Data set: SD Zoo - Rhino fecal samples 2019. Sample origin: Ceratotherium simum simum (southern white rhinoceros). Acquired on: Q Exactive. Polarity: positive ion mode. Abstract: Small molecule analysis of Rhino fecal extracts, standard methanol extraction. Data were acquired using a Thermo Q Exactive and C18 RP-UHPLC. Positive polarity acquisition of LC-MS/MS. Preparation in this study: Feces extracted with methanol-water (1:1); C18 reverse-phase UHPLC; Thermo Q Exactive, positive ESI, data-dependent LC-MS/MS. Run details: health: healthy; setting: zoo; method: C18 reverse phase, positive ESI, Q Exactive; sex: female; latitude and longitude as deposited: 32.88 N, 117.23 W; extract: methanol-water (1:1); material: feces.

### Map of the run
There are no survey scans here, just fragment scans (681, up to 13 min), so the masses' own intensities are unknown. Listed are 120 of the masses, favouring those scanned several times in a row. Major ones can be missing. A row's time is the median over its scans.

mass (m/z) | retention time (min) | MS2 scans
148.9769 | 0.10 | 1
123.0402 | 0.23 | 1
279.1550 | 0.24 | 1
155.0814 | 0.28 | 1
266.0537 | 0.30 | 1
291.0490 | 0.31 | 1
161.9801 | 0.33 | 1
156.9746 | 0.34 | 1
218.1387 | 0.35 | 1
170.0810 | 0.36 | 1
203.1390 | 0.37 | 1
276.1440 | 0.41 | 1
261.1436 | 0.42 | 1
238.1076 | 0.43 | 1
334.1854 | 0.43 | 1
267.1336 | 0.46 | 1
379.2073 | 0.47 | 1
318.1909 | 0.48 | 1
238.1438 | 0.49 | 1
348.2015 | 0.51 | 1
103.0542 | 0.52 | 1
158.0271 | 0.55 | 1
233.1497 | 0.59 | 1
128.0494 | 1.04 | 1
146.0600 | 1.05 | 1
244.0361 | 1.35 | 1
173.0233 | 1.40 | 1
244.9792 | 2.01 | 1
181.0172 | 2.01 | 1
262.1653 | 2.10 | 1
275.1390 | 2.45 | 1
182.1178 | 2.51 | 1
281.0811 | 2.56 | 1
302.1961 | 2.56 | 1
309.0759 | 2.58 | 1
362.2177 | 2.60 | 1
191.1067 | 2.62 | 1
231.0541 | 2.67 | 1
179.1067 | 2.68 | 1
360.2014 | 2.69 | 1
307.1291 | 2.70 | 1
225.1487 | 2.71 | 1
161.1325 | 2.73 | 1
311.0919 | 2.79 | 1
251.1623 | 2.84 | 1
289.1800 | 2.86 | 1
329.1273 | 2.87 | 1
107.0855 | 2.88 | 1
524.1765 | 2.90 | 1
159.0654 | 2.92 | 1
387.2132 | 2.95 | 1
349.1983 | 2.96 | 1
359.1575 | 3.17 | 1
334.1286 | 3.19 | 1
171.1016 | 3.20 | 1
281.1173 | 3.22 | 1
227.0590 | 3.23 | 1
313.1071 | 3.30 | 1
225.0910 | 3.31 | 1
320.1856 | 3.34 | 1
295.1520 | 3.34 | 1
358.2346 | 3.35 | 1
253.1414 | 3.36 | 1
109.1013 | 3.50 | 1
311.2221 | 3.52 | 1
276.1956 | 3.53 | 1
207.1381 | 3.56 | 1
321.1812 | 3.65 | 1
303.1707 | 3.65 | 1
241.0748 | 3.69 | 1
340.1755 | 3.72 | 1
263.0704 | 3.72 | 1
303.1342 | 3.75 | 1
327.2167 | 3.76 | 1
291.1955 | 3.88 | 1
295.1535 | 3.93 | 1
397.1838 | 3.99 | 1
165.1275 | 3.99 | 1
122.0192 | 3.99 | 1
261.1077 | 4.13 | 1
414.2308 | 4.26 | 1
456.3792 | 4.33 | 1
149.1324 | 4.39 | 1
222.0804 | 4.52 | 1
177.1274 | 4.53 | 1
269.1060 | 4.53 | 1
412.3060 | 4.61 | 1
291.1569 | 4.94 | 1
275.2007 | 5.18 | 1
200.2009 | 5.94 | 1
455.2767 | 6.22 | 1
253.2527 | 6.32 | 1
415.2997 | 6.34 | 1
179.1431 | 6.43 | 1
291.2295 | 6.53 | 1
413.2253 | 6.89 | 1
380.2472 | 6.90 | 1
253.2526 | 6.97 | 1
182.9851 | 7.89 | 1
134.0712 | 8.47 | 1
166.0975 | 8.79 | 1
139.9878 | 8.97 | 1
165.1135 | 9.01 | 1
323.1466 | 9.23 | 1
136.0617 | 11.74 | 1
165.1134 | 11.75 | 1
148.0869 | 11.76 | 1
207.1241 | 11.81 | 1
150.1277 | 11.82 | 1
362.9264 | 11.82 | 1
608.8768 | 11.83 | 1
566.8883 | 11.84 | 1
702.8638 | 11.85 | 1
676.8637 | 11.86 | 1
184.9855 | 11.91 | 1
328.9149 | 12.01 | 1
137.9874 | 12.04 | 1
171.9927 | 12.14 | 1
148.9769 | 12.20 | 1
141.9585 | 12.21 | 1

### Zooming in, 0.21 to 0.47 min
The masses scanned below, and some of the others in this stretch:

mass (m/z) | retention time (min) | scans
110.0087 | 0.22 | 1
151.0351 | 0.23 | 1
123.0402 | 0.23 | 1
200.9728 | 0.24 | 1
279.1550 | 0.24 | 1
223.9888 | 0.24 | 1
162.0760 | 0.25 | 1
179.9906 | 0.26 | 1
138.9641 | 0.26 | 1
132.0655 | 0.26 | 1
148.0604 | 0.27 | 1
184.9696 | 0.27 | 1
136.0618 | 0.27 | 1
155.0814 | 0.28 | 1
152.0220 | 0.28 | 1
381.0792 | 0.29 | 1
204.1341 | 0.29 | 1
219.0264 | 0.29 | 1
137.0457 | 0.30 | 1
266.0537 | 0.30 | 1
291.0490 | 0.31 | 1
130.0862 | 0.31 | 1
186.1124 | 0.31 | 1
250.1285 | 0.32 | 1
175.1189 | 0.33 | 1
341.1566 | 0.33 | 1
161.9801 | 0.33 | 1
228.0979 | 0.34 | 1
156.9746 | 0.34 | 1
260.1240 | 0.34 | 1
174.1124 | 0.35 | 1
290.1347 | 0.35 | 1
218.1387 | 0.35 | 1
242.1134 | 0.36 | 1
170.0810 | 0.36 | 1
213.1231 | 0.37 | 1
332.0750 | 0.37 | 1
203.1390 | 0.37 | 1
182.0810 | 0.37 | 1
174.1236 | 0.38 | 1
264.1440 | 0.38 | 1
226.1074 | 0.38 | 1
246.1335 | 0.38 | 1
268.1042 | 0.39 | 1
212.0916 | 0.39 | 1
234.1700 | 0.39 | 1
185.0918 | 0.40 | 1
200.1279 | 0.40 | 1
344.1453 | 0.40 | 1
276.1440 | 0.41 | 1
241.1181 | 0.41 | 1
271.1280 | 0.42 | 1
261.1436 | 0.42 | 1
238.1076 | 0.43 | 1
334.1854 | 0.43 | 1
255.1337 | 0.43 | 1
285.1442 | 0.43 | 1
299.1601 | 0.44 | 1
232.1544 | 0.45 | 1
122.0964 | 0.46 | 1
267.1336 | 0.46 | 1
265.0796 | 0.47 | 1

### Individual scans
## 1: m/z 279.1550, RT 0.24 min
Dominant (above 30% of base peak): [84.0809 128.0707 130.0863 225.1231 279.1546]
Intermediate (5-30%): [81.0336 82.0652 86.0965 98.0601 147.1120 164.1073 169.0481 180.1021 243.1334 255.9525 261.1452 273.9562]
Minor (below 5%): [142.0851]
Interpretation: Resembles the [M+H]+ spectrum of fructosyl-lysine (NC(CCCCNCC(=O)C(O)C(O)C(O)CO)C(=O)O, m/z 309.1656); the precursor differs by -CH2O. That gives C11H22N2O6 ([M+H]+). The formula is firmer than the structure.
Assigned peaks: 81.0336: C5H5O+ | 82.0652: C5H8N+ | 84.0809: C5H10N+ | 86.0965: C5H12N+ | 98.0601: C5H8NO+ | 128.0707: C6H10NO2+ | 130.0863: C6H12NO2+ | 147.1120: C6H15N2O2+ | 164.1073: C10H14NO+ | 180.1021: C10H14NO2+ | 225.1231: C11H17N2O3+ (3 H2O lost) | 243.1334: C11H19N2O4+ (2 H2O lost) | 261.1452: C11H21N2O5+ (H2O lost) | 279.1546: precursor

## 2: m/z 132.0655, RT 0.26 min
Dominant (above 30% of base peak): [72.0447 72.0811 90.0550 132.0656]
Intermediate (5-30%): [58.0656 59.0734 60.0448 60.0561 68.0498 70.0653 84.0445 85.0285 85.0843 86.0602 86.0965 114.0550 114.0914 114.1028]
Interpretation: C5H10NO3+; most likely C5H9NO3 as [M+H]+. No structure assigned.
Assigned peaks: 58.0656: C3H8N+ (C2H2O3 lost) | 60.0448: C2H6NO+ (C3H4O2 lost) | 68.0498: C4H6N+ (CH2O2 + H2O lost) | 70.0653: C4H8N+ (CH2O3 lost) | 72.0447: C3H6NO+ (C2H4O2 lost) | 84.0445: C4H6NO+ (CH4O2 lost) | 85.0285: C4H5O2+ (CH5NO lost) | 86.0602: C4H8NO+ (CH2O2 lost) | 90.0550: C3H8NO2+ (C2H2O lost) | 114.0550: C5H8NO2+ (H2O lost) | 132.0656: precursor
Ranked candidates for C5H9NO3 [M+H]+: N-Acetyl-beta-alanine, CC(=O)NCCC(=O)O 0.20 | N-acetylalanine, CC(=O)NC(C)C(=O)O 0.04 | none of these 0.76

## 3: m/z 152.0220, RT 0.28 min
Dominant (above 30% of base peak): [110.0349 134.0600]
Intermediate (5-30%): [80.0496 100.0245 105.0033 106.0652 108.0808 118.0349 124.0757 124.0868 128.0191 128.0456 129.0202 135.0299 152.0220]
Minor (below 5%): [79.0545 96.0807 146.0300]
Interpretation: Ion formula probably C4H7KN3O+. Another ion of the same compound would help confirm this.

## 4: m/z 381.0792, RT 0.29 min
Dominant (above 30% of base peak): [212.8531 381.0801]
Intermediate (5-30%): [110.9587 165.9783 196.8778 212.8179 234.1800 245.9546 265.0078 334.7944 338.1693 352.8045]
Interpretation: Reads as inorganic or metal-containing ion.

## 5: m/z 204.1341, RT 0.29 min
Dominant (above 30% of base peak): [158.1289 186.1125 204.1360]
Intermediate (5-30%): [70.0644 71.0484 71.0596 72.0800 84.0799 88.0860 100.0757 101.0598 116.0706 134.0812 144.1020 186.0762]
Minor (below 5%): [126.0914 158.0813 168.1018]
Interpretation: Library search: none. No formula scored well. Mass differences fit CH2O2 to 158.1289. By mass alone: 158.1289 C7H16N3O+, 158.0813 C7H12NO3+, 144.1020 C7H14NO2+, 134.0812 C5H12NO3+, 126.0914 C7H12NO+, 116.0706 C5H10NO2+, 101.0598 C5H9O2+, 100.0757 C5H10NO+.

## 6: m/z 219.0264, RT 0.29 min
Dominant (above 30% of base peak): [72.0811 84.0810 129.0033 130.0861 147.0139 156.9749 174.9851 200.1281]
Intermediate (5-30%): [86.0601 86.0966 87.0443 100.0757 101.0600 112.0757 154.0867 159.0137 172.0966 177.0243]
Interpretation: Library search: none. No formula scored well. By mass alone: 86.0601 C4H8NO+.

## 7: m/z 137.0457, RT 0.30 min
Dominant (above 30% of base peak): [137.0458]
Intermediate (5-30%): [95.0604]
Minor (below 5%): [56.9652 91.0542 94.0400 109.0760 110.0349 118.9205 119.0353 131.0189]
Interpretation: C5H5N4O+; most likely C5H4N4O as [M+H]+. No structure assigned.

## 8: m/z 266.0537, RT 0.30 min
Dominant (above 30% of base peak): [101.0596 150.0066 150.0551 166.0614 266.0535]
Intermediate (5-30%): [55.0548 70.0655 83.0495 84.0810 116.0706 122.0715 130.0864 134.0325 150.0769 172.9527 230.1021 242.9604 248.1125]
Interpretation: Tentatively Deoxycytidine, N=c1ccn(C2CC(O)C(CO)O2)c(O)n1 (C9H13N3O4, [M+K]+).
Assigned peaks: 55.0548: C4H7+ | 70.0655: C4H8N+ | 83.0495: C5H7O+ | 84.0810: C5H10N+ | 101.0596: C5H9O2+ | 116.0706: C5H10NO2+ | 122.0715: C6H8N3+ | 130.0864: C6H12NO2+ | 150.0066: C4H5KN3O+ | 150.0551: C8H8NO2+ | 150.0769: C5H12NO4+ | 166.0614: C7H8N3O2+ (C2H5KO2 lost) | 266.0535: precursor
Ranked candidates for C9H13N3O4 [M+K]+: Deoxycytidine, N=c1ccn(C2CC(O)C(CO)O2)c(O)n1 0.57 | none of these 0.43

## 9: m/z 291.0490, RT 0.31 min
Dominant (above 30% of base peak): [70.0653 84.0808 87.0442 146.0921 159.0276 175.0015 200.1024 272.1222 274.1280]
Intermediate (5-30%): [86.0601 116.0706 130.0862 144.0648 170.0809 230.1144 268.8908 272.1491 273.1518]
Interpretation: Tentatively Deoxyinosine, O=c1[nH]cnc2c1ncn2C1CC(O)C(CO)O1 (C10H12N4O4, [M+K]+).

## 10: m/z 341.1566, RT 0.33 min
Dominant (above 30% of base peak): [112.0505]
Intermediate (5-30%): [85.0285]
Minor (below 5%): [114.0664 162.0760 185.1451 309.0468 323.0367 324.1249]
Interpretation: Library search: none. Candidate ion formulas, none certain: C13H21N6O5+, score 0.24. By mass alone: 112.0505 C4H6N3O+, 85.0285 C4H5O2+.

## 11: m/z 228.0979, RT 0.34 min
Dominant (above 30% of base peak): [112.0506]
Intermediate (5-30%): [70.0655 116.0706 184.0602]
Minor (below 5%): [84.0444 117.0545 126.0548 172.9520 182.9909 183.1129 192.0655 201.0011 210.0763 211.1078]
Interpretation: Comes out with scan 8, and the two masses fit one molecule, C9H13N3O4, as [M+K]+ there and [M+H]+ here. [M+H]+ of C9H13N3O4; a weak lead is Deoxycytidine, N=c1ccn(C2CC(O)C(CO)O2)c(O)n1 or something close to it.
Assigned peaks: 70.0655: C4H8N+ | 112.0506: C4H6N3O+ | 116.0706: C5H10NO2+ | 184.0602: C8H10NO4+ (CH4N2 lost)
Ranked candidates for C9H13N3O4 [M+H]+: Deoxycytidine, N=c1ccn(C2CC(O)C(CO)O2)c(O)n1 0.49 | O=c1nccc(NC2CC(O)C(CO)O2)[nH]1 0.05 | Pentopyranine-C, N=c1ccn(C2OCC(O)CC2O)c(O)n1 0.03 | none of these 0.43

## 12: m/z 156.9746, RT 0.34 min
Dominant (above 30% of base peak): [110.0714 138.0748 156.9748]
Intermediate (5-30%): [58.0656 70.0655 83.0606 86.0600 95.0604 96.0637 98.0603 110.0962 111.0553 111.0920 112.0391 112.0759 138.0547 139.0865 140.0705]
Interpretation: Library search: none. No formula scored well.

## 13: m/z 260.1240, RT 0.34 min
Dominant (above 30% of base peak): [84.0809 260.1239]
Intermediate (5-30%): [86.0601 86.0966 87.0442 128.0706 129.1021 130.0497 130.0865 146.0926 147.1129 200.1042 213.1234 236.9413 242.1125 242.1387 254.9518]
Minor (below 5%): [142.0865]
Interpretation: C10H18N3O5+; most likely C10H17N3O5 as [M+H]+. No structure assigned. Likely class: Carboxylic acids and derivatives.
Assigned peaks: 84.0809: C5H10N+ | 86.0601: C4H8NO+ | 86.0966: C5H12N+ | 87.0442: C4H7O2+ | 128.0706: C6H10NO2+ | 129.1021: C6H13N2O+ | 130.0497: C5H8NO3+ | 130.0865: C6H12NO2+ | 142.0865: C7H12NO2+ | 146.0926: C5H12N3O2+ | 147.1129: C6H15N2O2+ | 260.1239: precursor

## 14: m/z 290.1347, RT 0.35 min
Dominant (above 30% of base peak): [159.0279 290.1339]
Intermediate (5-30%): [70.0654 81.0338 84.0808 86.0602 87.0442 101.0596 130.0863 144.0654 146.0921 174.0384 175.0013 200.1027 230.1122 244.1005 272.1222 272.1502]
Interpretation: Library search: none. No formula scored well. By mass alone: 146.0921 C5H12N3O2+, 144.0654 C6H10NO3+, 130.0863 C6H12NO2+, 101.0596 C5H9O2+, 87.0442 C4H7O2+, 86.0602 C4H8NO+, 84.0808 C5H10N+, 81.0338 C5H5O+, 70.0654 C4H8N+. Commonly read as 84.0808 (lysine or pipecolate immonium), 70.0654 (proline immonium), though other structures fit.

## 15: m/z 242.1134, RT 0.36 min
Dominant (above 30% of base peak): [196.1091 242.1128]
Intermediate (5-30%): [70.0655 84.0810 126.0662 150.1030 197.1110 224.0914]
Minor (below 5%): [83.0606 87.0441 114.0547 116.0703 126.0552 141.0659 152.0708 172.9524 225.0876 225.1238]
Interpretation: C10H16N3O4+; most likely C10H15N3O4 as [M+H]+. No structure assigned. Likely class: Carboxylic acids and derivatives.
Assigned peaks: 70.0655: C4H8N+ | 83.0606: C4H7N2+ | 84.0810: C5H10N+ | 87.0441: C4H7O2+ | 126.0552: C6H8NO2+ | 126.0662: C5H8N3O+ | 150.1030: C8H12N3+ (C2H4O4 lost) | 152.0708: C8H10NO2+ (C2H6N2O2 lost) | 196.1091: C9H14N3O2+ (CH2O2 lost) | 242.1128: precursor
Ranked candidates for C10H15N3O4 [M+H]+: CCC(NC(Cc1cnc[nH]1)C(=O)O)C(=O)O 0.06 | 2-imino-3-methylene-5-(carboxy-threoninyl)pyrrolidine, C=C1CC(C(=O)NC(C(=O)O)C(C)O)NC1=N 0.03 | NC1CCC(=O)N2CCCC(C(=O)O)N2C1=O 0.03 | none of these 0.88

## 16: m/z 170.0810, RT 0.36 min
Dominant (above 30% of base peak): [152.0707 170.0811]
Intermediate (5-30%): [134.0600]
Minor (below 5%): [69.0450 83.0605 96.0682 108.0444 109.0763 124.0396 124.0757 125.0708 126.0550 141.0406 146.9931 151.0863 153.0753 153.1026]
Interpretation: [M+H]+ of C8H11NO3, probably pyridoxine, Cc1ncc(CO)c(CO)c1O. Likely class: Pyridines and derivatives.
Assigned peaks: 124.0757: C7H10NO+ (CH2O2 lost) | 126.0550: C6H8NO2+ (C2H4O lost) | 134.0600: C8H8NO+ (2 H2O lost) | 152.0707: C8H10NO2+ (H2O lost) | 170.0811: precursor
Ranked candidates for C8H11NO3 [M+H]+: pyridoxine, Cc1ncc(CO)c(CO)c1O 0.78 | none of these 0.22

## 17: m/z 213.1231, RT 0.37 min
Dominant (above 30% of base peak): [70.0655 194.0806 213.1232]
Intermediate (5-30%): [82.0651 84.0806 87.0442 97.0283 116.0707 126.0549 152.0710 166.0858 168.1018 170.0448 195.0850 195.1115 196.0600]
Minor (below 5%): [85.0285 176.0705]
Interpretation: [M+H]+ of C10H16N2O3; a weak lead is Pro-Pro, O=C(O)C1CCCN1C(=O)C1CCCN1 or something close to it. Likely class: Carboxylic acids and derivatives.
Assigned peaks: 70.0655: C4H8N+ | 82.0651: C5H8N+ | 84.0806: C5H10N+ | 85.0285: C4H5O2+ | 87.0442: C4H7O2+ | 97.0283: C5H5O2+ | 116.0707: C5H10NO2+ (C5H7NO lost) | 126.0549: C6H8NO2+ (C4H9NO lost) | 152.0710: C8H10NO2+ (C2H7NO lost) | 166.0858: C9H12NO2+ (CH5NO lost) | 168.1018: C9H14NO2+ (CH3NO lost) | 213.1232: precursor

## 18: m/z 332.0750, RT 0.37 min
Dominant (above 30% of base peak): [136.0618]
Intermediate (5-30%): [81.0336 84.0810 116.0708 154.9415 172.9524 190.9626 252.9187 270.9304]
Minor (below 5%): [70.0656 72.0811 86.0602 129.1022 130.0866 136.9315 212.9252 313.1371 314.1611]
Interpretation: Tentatively Deoxyadenosine monophosphate, Nc1ncnc2c1ncn2C1CC(O)C(COP(=O)(O)O)O1 (C10H14N5O6P, [M+H]+). A better scan would help confirm this.
Assigned peaks: 81.0336: C5H5O+ | 84.0810: C5H10N+ | 116.0708: C5H10NO2+ | 130.0866: C6H12NO2+ | 136.0618: C5H6N5+
Ranked candidates for C10H14N5O6P [M+H]+: Deoxyadenosine monophosphate, Nc1ncnc2c1ncn2C1CC(O)C(COP(=O)(O)O)O1 0.70 | none of these 0.30

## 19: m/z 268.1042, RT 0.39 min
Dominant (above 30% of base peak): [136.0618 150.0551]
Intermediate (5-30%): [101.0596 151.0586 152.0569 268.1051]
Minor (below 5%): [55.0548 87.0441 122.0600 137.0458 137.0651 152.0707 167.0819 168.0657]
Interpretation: [M+H]+ of C10H13N5O4, probably Adenosine, Nc1ncnc2c1ncn2C1OC(CO)C(O)C1O.
Assigned peaks: 101.0596: C5H9O2+ | 136.0618: C5H6N5+ protonated adenine | 150.0551: C8H8NO2+ | 268.1051: precursor
Ranked candidates for C10H13N5O4 [M+H]+: Adenosine, Nc1ncnc2c1ncn2C1OC(CO)C(O)C1O 0.75 | none of these 0.25

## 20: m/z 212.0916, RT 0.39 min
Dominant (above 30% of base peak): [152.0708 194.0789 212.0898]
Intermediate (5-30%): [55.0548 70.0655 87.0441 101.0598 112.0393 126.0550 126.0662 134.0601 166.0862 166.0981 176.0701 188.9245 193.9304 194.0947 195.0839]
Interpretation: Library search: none. No formula scored well. Mass differences fit CH2O2 to 166.0862, C2H4O2 to 152.0708. By mass alone: 166.0981 C8H12N3O+, 152.0708 C8H10NO2+, 126.0550 C6H8NO2+, 112.0393 C5H6NO2+, 101.0598 C5H9O2+, 87.0441 C4H7O2+, 70.0655 C4H8N+. Commonly read as 70.0655 (proline immonium), though other structures fit.

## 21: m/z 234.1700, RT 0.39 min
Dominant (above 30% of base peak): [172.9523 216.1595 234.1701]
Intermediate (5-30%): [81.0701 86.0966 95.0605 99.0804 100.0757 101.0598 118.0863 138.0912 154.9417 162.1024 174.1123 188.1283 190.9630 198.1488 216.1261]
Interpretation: C11H24NO4+; most likely C11H23NO4 as [M+H]+. No structure assigned.
Assigned peaks: 81.0701: C6H9+ | 86.0966: C5H12N+ | 99.0804: C6H11O+ | 100.0757: C5H10NO+ | 101.0598: C5H9O2+ | 118.0863: C5H12NO2+ | 138.0912: C8H12NO+ | 174.1123: C8H16NO3+ (C3H8O lost) | 188.1283: C9H18NO3+ (C2H6O lost) | 198.1488: C11H20NO2+ (2 H2O lost) | 216.1595: C11H22NO3+ (H2O lost) | 234.1701: precursor

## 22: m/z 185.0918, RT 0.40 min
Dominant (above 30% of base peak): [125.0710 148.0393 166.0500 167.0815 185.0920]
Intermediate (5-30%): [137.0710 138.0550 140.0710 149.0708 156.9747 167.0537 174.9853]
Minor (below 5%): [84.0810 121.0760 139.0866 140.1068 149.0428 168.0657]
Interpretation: The ion is C8H13N2O3+.
Assigned peaks: 121.0760: C7H9N2+ (CH2O2 + H2O lost) | 125.0710: C6H9N2O+ (C2H4O2 lost) | 137.0710: C7H9N2O+ (CH4O2 lost) | 138.0550: C7H8NO2+ (CH5NO lost) | 139.0866: C7H11N2O+ (CH2O2 lost) | 140.0710: C7H10NO2+ (CH3NO lost) | 149.0708: C8H9N2O+ (2 H2O lost) | 167.0815: C8H11N2O2+ (H2O lost) | 185.0920: precursor

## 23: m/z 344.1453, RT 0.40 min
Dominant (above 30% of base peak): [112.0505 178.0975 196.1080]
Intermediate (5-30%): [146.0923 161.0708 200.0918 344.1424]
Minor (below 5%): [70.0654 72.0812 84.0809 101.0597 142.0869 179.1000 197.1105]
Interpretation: Ion formula probably C14H22N3O7+. Another ion of the same compound would help confirm this.
Assigned peaks: 112.0505: C4H6N3O+ | 146.0923: C5H12N3O2+ | 161.0708: C9H9N2O+ | 178.0975: C9H12N3O+ | 196.1080: C9H14N3O2+ | 200.0918: C9H14NO4+ | 344.1424: precursor

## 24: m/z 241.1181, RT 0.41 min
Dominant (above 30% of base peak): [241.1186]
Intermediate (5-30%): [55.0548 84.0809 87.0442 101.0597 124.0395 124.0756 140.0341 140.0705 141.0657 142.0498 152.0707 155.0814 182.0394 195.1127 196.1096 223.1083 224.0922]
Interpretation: The ion is C11H17N2O4+.
Assigned peaks: 55.0548: C4H7+ | 84.0809: C5H10N+ | 87.0442: C4H7O2+ | 101.0597: C5H9O2+ | 124.0395: C6H6NO2+ | 124.0756: C7H10NO+ | 140.0341: C6H6NO3+ | 140.0705: C7H10NO2+ | 141.0657: C6H9N2O2+ | 142.0498: C6H8NO3+ (C5H9NO lost) | 152.0707: C8H10NO2+ (C3H7NO2 lost) | 155.0814: C7H11N2O2+ (C4H6O2 lost) | 195.1127: C10H15N2O2+ (CH2O2 lost) | 223.1083: C11H15N2O3+ (H2O lost) | 224.0922: C11H14NO4+ (NH3 lost) | 241.1186: precursor

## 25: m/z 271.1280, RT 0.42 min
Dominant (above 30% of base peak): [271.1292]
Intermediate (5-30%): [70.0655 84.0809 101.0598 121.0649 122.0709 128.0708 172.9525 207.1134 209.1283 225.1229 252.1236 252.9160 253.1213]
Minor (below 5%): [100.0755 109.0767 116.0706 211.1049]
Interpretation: C12H19N2O5+; most likely C12H18N2O5 as [M+H]+. No structure assigned. Likely class: Carboxylic acids and derivatives. A better scan would help confirm this.
Assigned peaks: 70.0655: C4H8N+ | 84.0809: C5H10N+ | 100.0755: C5H10NO+ | 101.0598: C5H9O2+ | 109.0767: C6H9N2+ | 116.0706: C5H10NO2+ | 121.0649: C8H9O+ | 128.0708: C6H10NO2+ | 207.1134: C11H15N2O2+ (CH2O2 + H2O lost) | 209.1283: C11H17N2O2+ (CH2O3 lost) | 225.1229: C11H17N2O3+ (CH2O2 lost) | 271.1292: precursor

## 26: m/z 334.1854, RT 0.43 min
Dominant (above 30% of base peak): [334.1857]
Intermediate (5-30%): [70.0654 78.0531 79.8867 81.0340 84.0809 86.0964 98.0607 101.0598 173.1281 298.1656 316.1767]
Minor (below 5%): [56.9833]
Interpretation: Ion formula probably C15H28NO7+. A better scan would help confirm this.
Assigned peaks: 70.0654: C4H8N+ | 81.0340: C5H5O+ | 84.0809: C5H10N+ | 86.0964: C5H12N+ | 98.0607: C5H8NO+ | 101.0598: C5H9O2+ | 298.1656: C15H24NO5+ (2 H2O lost) | 316.1767: C15H26NO6+ (H2O lost) | 334.1857: precursor

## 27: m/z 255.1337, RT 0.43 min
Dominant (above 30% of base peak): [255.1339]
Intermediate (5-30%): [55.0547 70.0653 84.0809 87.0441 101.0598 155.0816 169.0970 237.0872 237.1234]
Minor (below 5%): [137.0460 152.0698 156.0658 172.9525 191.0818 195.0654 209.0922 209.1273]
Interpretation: C12H19N2O4+; most likely C12H18N2O4 as [M+H]+. No structure assigned.
Assigned peaks: 55.0547: C4H7+ | 70.0653: C4H8N+ | 84.0809: C5H10N+ | 87.0441: C4H7O2+ | 101.0598: C5H9O2+ | 152.0698: C8H10NO2+ | 155.0816: C7H11N2O2+ | 156.0658: C7H10NO3+ (C5H9NO lost) | 169.0970: C8H13N2O2+ (C4H6O2 lost) | 191.0818: C10H11N2O2+ | 195.0654: C10H11O4+ (C2H8N2 lost) | 209.0922: C10H13N2O3+ (C2H6O lost) | 237.1234: C12H17N2O3+ (H2O lost) | 255.1339: precursor

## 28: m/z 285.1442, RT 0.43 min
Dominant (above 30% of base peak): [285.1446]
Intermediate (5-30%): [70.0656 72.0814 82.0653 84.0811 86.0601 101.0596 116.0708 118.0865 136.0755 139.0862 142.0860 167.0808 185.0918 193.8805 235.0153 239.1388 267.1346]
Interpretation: Ion formula probably C13H21N2O5+. Likely class: Carboxylic acids and derivatives.
Assigned peaks: 70.0656: C4H8N+ | 72.0814: C4H10N+ | 82.0653: C5H8N+ | 84.0811: C5H10N+ | 86.0601: C4H8NO+ | 101.0596: C5H9O2+ | 116.0708: C5H10NO2+ | 118.0865: C5H12NO2+ | 136.0755: C8H10NO+ | 139.0862: C7H11N2O+ | 142.0860: C7H12NO2+ | 167.0808: C8H11N2O2+ | 185.0918: C8H13N2O3+ | 239.1388: C12H19N2O3+ (CH2O2 lost) | 267.1346: C13H19N2O4+ (H2O lost) | 285.1446: precursor

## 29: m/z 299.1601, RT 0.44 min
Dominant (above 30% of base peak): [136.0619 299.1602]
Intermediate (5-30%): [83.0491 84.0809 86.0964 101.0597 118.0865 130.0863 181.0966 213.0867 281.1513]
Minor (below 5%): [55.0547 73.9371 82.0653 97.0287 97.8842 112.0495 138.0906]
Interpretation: The ion is C14H23N2O5+. A better scan would help confirm this.
Assigned peaks: 55.0547: C4H7+ | 82.0653: C5H8N+ | 83.0491: C5H7O+ | 84.0809: C5H10N+ | 86.0964: C5H12N+ | 97.0287: C5H5O2+ | 101.0597: C5H9O2+ | 118.0865: C5H12NO2+ | 130.0863: C6H12NO2+ | 138.0906: C8H12NO+ | 181.0966: C9H13N2O2+ | 213.0867: C9H13N2O4+ (C5H10O lost) | 299.1602: precursor

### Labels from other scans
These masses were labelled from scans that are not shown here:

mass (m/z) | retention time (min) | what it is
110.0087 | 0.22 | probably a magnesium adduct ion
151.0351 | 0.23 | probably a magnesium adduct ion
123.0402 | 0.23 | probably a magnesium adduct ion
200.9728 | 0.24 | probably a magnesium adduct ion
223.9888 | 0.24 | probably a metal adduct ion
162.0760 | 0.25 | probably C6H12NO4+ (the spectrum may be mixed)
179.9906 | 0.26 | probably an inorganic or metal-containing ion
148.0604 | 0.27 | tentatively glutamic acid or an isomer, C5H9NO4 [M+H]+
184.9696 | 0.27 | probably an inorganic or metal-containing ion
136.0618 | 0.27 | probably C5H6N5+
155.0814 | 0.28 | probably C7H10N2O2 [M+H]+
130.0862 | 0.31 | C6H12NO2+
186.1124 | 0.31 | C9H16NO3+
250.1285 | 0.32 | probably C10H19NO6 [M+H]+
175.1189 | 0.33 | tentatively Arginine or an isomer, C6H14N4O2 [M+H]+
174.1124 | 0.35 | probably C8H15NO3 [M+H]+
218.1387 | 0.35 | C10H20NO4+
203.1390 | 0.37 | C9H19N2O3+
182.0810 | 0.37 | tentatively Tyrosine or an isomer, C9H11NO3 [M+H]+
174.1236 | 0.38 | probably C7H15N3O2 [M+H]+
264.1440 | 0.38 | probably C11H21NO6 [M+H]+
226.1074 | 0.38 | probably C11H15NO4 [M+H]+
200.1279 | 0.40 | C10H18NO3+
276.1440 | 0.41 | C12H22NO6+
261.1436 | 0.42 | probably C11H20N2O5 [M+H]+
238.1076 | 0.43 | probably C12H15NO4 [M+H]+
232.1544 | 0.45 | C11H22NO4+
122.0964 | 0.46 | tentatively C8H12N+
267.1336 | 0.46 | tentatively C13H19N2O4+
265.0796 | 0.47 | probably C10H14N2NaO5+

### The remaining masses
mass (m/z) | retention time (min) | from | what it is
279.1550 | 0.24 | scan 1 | probably C11H22N2O6 [M+H]+
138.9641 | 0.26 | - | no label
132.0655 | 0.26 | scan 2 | probably C5H9NO3 [M+H]+
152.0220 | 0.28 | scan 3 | tentatively C4H7KN3O+
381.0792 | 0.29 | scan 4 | probably an inorganic or metal-containing ion
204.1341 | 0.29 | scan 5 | no label
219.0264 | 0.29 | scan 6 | no label
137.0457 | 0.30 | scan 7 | probably C5H4N4O [M+H]+
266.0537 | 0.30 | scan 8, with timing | probably [M+K]+ of the molecule that gives 228.0979 (tentatively Deoxycytidine or an isomer)
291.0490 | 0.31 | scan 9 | tentatively Deoxyinosine, C10H12N4O4 [M+K]+
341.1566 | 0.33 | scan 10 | no label
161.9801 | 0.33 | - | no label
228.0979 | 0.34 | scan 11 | tentatively Deoxycytidine or an isomer, C9H13N3O4 [M+H]+
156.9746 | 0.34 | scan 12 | no label
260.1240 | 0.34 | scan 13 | probably C10H17N3O5 [M+H]+
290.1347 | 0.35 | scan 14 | no label
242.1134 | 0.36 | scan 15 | probably C10H15N3O4 [M+H]+
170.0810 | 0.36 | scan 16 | likely pyridoxine, C8H11NO3 [M+H]+
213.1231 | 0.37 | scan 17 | tentatively Pro-Pro or an isomer, C10H16N2O3 [M+H]+
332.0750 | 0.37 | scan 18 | tentatively Deoxyadenosine monophosphate, C10H14N5O6P [M+H]+
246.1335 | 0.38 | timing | probably [M+H-H2O]+ of the molecule that gives 264.1440 (C11H21NO6)
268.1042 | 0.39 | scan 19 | likely Adenosine, C10H13N5O4 [M+H]+
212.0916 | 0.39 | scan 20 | no label
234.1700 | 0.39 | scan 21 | probably C11H23NO4 [M+H]+
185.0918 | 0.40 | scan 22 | C8H13N2O3+
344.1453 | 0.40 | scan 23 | tentatively C14H22N3O7+
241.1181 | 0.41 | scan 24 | C11H17N2O4+
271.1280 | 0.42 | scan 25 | probably C12H18N2O5 [M+H]+
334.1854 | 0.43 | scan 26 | tentatively C15H28NO7+
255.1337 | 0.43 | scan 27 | probably C12H18N2O4 [M+H]+
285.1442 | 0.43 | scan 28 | tentatively C13H21N2O5+
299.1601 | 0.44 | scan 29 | probably C14H23N2O5+

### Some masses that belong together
- At 0.34 min, 2 masses probably come from one molecule, tentatively Deoxycytidine or an isomer (C9H13N3O4): 228.0979 [M+H]+ and 266.0537 [M+K]+.
- At 0.38 min, 2 masses probably come from one molecule, C11H21NO6: 264.1440 [M+H]+ and 246.1335 [M+H-H2O]+.